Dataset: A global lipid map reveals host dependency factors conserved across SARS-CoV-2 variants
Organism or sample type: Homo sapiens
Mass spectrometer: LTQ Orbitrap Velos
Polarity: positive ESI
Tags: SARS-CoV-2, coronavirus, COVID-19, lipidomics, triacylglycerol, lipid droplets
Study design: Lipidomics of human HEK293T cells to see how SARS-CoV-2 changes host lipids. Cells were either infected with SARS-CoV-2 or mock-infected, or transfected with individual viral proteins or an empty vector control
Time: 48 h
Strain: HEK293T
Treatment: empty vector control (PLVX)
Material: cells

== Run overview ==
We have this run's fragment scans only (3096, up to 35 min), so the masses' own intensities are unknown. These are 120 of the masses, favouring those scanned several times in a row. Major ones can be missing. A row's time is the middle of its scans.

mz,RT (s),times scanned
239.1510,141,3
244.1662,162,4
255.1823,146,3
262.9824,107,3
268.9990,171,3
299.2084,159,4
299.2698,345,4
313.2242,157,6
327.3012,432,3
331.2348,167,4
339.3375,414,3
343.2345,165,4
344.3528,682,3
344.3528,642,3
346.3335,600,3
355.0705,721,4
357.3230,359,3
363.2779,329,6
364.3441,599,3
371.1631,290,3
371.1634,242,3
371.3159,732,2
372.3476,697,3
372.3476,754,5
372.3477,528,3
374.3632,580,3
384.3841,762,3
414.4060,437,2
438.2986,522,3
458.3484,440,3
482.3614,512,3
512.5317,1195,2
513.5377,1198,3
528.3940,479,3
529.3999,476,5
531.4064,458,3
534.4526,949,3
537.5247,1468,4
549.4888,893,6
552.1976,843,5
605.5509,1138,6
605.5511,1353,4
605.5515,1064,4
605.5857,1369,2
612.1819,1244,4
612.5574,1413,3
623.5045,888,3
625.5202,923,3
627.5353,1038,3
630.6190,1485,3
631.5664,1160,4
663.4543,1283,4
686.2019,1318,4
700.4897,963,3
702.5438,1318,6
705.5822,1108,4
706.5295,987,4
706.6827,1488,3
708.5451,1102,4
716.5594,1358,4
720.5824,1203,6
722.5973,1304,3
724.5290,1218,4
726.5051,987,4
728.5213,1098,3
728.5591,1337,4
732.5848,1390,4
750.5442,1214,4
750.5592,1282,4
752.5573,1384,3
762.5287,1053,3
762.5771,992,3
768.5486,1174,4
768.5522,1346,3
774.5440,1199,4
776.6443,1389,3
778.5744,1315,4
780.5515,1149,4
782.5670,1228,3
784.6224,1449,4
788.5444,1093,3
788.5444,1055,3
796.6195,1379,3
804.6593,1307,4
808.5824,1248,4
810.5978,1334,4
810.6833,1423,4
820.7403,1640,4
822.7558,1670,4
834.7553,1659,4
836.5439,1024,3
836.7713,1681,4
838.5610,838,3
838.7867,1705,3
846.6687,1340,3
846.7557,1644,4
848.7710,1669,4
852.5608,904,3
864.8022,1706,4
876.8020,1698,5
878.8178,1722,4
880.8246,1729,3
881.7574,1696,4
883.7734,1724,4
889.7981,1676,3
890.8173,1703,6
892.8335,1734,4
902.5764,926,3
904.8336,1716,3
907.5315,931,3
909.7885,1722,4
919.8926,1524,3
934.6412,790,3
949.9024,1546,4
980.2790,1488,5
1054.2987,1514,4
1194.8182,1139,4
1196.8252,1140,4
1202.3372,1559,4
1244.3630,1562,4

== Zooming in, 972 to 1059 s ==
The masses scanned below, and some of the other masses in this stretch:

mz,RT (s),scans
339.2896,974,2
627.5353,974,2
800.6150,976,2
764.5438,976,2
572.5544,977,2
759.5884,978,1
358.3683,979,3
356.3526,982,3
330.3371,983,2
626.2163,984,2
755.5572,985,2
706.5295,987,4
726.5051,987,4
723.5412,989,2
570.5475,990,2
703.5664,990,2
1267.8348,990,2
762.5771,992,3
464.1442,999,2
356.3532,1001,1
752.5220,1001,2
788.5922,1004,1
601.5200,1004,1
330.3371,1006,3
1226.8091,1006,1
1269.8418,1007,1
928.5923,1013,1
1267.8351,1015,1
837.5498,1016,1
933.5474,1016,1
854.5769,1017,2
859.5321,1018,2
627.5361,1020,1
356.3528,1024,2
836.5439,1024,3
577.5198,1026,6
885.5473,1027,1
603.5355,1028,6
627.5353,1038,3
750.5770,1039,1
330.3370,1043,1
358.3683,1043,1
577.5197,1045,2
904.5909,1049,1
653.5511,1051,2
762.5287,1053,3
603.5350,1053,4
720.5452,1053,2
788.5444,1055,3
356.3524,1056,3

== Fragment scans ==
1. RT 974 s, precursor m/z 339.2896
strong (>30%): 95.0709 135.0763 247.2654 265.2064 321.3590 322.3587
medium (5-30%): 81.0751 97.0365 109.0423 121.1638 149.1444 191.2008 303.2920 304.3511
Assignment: Ion formula probably C21H39O3+. This scan alone may not settle the call. Some main peaks are unassigned, so the spectrum may be mixed.

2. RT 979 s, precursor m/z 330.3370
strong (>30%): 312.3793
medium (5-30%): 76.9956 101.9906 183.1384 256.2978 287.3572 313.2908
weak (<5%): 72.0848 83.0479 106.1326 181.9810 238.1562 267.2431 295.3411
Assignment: Ion formula probably C20H44NO2+. Some main peaks are unassigned, so the spectrum may be mixed.

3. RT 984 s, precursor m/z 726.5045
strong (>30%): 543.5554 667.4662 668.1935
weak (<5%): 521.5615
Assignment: C38H74NNaO8P+; most likely C38H74NO8P as [M+Na]+. No structure assigned. This scan alone may not settle the call.
Assigned peaks:
  667.4662 C36H69NaO7P+ (loss of C2H5NO)

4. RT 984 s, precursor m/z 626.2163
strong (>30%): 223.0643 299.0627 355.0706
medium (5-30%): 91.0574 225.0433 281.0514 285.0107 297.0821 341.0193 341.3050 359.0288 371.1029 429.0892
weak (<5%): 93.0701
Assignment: Reads as siloxane background ion.

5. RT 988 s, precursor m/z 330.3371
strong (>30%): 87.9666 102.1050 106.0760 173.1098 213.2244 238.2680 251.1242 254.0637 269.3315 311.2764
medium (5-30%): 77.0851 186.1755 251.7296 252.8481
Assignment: Ion formula probably C20H44NO2+. Some main peaks are unassigned, so the spectrum may be mixed.

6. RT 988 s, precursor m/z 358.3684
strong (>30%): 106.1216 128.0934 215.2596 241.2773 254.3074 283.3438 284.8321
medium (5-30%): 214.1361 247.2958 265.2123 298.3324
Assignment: Ion formula probably C22H48NO2+. Some main peaks are unassigned, so the spectrum may be mixed.

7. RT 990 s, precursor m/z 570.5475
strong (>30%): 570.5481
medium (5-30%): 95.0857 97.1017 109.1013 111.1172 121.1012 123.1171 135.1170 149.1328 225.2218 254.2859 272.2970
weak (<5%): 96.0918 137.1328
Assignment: Ion formula probably C35H72NO4+. This scan alone may not settle the call.
Assigned peaks:
  95.0857 C7H11+
  97.1017 C7H13+
  109.1013 C8H13+
  111.1172 C8H15+
  121.1012 C9H13+
  123.1171 C9H15+
  135.1170 C10H15+
  137.1328 C10H17+
  149.1328 C11H17+
  225.2218 C15H29O+
  570.5481 precursor

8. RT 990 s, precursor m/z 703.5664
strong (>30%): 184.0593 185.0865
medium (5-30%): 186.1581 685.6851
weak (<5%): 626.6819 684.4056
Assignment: Ion formula probably C47H75O4+. This scan alone may not settle the call. Some main peaks are unassigned, so the spectrum may be mixed.

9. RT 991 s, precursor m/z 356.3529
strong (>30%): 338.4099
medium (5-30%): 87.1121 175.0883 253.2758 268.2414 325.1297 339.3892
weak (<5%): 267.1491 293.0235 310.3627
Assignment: Ion formula probably C22H46NO2+. Some main peaks are unassigned, so the spectrum may be mixed.

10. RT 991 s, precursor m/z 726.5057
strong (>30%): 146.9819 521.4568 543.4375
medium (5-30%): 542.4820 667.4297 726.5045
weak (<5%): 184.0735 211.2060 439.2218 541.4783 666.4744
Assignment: C38H74NNaO8P+; most likely C38H74NO8P as [M+Na]+. No structure assigned.
Assigned peaks:
  146.9819 C2H5NaO4P+
  543.4375 C33H60NaO4+
  667.4297 C35H65NaO8P+ (loss of C3H9N)
  726.5045 precursor

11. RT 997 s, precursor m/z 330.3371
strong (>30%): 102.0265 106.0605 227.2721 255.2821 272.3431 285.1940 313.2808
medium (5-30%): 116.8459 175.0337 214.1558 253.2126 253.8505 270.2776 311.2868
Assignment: Ion formula probably C20H44NO2+. Some main peaks are unassigned, so the spectrum may be mixed.

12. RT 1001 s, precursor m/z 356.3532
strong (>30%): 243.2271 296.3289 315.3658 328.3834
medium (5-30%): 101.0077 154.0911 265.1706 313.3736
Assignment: Ion formula probably C22H46NO2+. Some main peaks are unassigned, so the spectrum may be mixed.

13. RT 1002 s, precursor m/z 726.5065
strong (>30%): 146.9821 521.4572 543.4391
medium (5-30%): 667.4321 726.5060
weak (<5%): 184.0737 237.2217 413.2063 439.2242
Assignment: C38H74NNaO8P+; most likely C38H74NO8P as [M+Na]+. No structure assigned.
Assigned peaks:
  146.9821 C2H5NaO4P+
  521.4572 C33H61O4+
  543.4391 C33H60NaO4+
  667.4321 C35H65NaO8P+ (loss of C3H9N)
  726.5060 precursor

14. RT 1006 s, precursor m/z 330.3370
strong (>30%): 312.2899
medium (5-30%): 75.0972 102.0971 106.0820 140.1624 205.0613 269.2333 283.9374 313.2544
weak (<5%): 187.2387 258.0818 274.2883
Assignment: Ion formula probably C20H44NO2+. Some main peaks are unassigned, so the spectrum may be mixed.

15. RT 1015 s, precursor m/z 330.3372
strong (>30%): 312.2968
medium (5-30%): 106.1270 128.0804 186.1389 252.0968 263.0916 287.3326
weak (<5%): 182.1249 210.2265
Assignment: Ion formula probably C20H44NO2+. Some main peaks are unassigned, so the spectrum may be mixed.

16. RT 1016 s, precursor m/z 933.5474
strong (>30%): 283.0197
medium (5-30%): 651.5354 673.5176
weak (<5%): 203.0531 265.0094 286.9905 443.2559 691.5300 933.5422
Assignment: [M+Na]+ of PI 40:6, C49H83O13P.
Assigned peaks:
  283.0197 C6H13NaO9P+
  933.5422 precursor

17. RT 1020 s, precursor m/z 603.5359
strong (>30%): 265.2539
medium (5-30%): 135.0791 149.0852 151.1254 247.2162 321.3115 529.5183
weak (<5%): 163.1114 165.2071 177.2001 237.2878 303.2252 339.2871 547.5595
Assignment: Ion formula probably C39H71O4+.
Assigned peaks:
  163.1114 C11H15O+
  265.2539 C18H33O+

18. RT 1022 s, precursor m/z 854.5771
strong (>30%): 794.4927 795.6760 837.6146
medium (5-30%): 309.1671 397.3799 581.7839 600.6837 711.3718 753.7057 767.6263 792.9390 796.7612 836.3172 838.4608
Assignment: Ion formula probably C43H85NO13P+. This scan alone may not settle the call.

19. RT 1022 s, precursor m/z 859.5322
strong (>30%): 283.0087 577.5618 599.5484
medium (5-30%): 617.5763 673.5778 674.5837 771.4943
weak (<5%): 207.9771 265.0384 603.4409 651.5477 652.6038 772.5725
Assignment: Likely the lipid PI 34:1 (C43H81O13P, [M+Na]+). This scan alone may not settle the call.
Assigned peaks:
  283.0087 C11H7O9+
  673.5778 C41H78NaO5+

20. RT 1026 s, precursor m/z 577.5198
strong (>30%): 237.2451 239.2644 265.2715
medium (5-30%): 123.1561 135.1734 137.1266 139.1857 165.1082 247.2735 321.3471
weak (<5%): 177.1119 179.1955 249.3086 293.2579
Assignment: The ion is C37H69O4+. This scan alone may not settle the call. Some main peaks are unassigned, so the spectrum may be mixed.

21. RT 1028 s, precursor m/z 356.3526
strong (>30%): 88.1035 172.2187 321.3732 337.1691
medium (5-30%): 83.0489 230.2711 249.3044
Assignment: The ion is C22H46NO2+.

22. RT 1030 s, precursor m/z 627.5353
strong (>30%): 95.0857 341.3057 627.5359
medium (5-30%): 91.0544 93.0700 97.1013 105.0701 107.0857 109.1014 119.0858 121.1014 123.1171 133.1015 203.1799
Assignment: Ion formula probably C41H71O4+.
Assigned peaks:
  91.0544 C7H7+
  93.0700 C7H9+
  95.0857 C7H11+
  97.1013 C7H13+
  105.0701 C8H9+
  107.0857 C8H11+
  109.1014 C8H13+
  119.0858 C9H11+
  121.1014 C9H13+
  123.1171 C9H15+
  133.1015 C10H13+
  203.1799 C15H23+
  341.3057 C21H41O3+
  627.5359 precursor

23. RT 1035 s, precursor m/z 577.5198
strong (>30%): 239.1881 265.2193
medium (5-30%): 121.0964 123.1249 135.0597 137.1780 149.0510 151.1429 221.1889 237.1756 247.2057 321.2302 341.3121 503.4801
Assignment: Ion formula probably C37H69O4+. Some main peaks are unassigned, so the spectrum may be mixed.

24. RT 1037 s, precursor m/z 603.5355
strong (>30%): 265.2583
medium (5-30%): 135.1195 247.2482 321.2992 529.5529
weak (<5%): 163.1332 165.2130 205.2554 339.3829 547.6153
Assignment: The ion is C39H71O4+. Some main peaks are unassigned, so the spectrum may be mixed.

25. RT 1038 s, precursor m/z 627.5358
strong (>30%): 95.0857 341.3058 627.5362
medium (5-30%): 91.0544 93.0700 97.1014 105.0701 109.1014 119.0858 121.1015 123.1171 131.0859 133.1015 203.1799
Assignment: Ion formula probably C41H71O4+.
Assigned peaks:
  91.0544 C7H7+
  93.0700 C7H9+
  95.0857 C7H11+
  97.1014 C7H13+
  105.0701 C8H9+
  109.1014 C8H13+
  119.0858 C9H11+
  121.1015 C9H13+
  123.1171 C9H15+
  131.0859 C10H11+
  133.1015 C10H13+
  203.1799 C15H23+
  341.3058 C21H41O3+
  627.5362 precursor

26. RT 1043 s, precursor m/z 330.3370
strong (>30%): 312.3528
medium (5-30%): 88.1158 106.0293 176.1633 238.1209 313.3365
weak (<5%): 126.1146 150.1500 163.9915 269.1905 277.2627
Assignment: Ion formula probably C20H44NO2+. Some main peaks are unassigned, so the spectrum may be mixed.

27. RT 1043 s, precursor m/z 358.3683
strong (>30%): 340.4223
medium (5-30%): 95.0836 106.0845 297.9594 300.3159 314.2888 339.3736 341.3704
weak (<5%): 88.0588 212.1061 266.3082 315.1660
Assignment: Ion formula probably C22H48NO2+.

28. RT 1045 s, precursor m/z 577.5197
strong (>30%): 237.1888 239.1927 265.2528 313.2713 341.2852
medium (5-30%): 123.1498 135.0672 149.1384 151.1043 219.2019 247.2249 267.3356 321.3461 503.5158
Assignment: Ion formula probably C37H69O4+. Some main peaks are unassigned, so the spectrum may be mixed.

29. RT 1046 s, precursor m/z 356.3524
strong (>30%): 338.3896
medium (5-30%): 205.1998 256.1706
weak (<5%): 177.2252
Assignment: The ion is C22H46NO2+. Some main peaks are unassigned, so the spectrum may be mixed.

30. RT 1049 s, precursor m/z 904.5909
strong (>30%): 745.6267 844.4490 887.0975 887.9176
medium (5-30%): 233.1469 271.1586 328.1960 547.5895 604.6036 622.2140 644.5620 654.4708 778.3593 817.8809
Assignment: Ion formula probably C47H87NO13P+. Some main peaks are unassigned, so the spectrum may be mixed.

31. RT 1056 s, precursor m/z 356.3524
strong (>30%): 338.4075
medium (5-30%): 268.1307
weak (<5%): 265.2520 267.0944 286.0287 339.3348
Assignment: The ion is C22H46NO2+. Some main peaks are unassigned, so the spectrum may be mixed.

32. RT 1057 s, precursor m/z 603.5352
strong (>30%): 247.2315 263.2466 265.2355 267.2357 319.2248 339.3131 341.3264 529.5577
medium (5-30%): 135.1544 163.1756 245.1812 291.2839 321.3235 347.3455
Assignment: Ion formula probably C39H71O4+. This scan alone may not settle the call. Some main peaks are unassigned, so the spectrum may be mixed.

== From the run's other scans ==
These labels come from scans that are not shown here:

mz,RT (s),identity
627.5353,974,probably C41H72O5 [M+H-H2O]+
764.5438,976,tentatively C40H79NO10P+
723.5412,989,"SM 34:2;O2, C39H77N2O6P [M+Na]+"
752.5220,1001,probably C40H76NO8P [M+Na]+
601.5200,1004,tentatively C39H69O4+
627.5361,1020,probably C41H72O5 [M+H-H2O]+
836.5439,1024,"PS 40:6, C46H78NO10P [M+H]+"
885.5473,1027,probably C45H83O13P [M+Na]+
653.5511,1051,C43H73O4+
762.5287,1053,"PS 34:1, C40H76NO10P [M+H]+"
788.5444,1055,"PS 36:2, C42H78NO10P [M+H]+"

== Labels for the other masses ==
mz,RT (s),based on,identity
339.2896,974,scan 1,tentatively C21H39O3+ (the spectrum may be mixed)
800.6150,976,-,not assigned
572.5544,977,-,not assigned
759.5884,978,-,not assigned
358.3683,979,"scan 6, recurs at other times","tentatively C22H48NO2+ (the spectrum may be mixed) (perhaps background, or a peak's tail)"
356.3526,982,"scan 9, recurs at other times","tentatively C22H46NO2+ (the spectrum may be mixed) (perhaps background, or a peak's tail)"
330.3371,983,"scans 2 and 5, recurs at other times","tentatively C20H44NO2+ (the spectrum may be mixed) (perhaps background, or a peak's tail)"
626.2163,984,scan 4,probably a siloxane background ion
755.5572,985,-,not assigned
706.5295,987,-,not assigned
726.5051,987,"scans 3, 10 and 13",probably C38H74NO8P [M+Na]+
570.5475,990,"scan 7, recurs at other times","tentatively C35H72NO4+ (perhaps background, or a peak's tail)"
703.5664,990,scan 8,tentatively C47H75O4+ (the spectrum may be mixed)
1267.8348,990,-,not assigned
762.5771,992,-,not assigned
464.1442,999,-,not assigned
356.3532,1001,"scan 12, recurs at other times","tentatively C22H46NO2+ (the spectrum may be mixed) (perhaps background, or a peak's tail)"
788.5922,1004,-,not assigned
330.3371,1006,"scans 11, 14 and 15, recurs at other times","tentatively C20H44NO2+ (the spectrum may be mixed) (perhaps background, or a peak's tail)"
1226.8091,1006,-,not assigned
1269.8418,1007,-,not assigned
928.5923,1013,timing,probably [M+NH4]+ of the molecule that gives 933.5474 (PI 40:6)
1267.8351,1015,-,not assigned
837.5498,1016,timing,probably [M+H]+ of the molecule that gives 859.5321 (likely PI 34:1)
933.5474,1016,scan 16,"PI 40:6, C49H83O13P [M+Na]+"
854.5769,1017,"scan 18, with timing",probably [M+NH4]+ of the molecule that gives 859.5321 (likely PI 34:1)
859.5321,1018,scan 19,"likely PI 34:1, C43H81O13P [M+Na]+"
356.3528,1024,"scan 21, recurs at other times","probably C22H46NO2+ (perhaps background, or a peak's tail)"
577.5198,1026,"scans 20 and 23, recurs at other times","probably C37H69O4+ (the spectrum may be mixed) (perhaps background, or a peak's tail)"
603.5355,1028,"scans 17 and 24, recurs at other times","tentatively C39H71O4+ (perhaps background, or a peak's tail)"
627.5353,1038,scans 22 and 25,tentatively C41H71O4+
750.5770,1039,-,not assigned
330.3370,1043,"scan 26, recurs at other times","tentatively C20H44NO2+ (the spectrum may be mixed) (perhaps background, or a peak's tail)"
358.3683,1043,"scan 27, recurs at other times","tentatively C22H48NO2+ (perhaps background, or a peak's tail)"
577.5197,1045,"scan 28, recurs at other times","tentatively C37H69O4+ (the spectrum may be mixed) (perhaps background, or a peak's tail)"
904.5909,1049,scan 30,tentatively C47H87NO13P+ (the spectrum may be mixed)
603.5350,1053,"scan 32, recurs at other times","tentatively C39H71O4+ (the spectrum may be mixed) (perhaps background, or a peak's tail)"
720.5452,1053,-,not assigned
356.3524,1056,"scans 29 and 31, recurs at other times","probably C22H46NO2+ (the spectrum may be mixed) (perhaps background, or a peak's tail)"

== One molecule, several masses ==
- At 1016 s, 2 masses probably come from one molecule, PI 40:6 (C49H83O13P): 933.5474 [M+Na]+ and 928.5923 [M+NH4]+.
- At 1018 s, 3 masses probably come from one molecule, likely PI 34:1 (C43H81O13P): 859.5321 [M+Na]+, 837.5498 [M+H]+ and 854.5769 [M+NH4]+.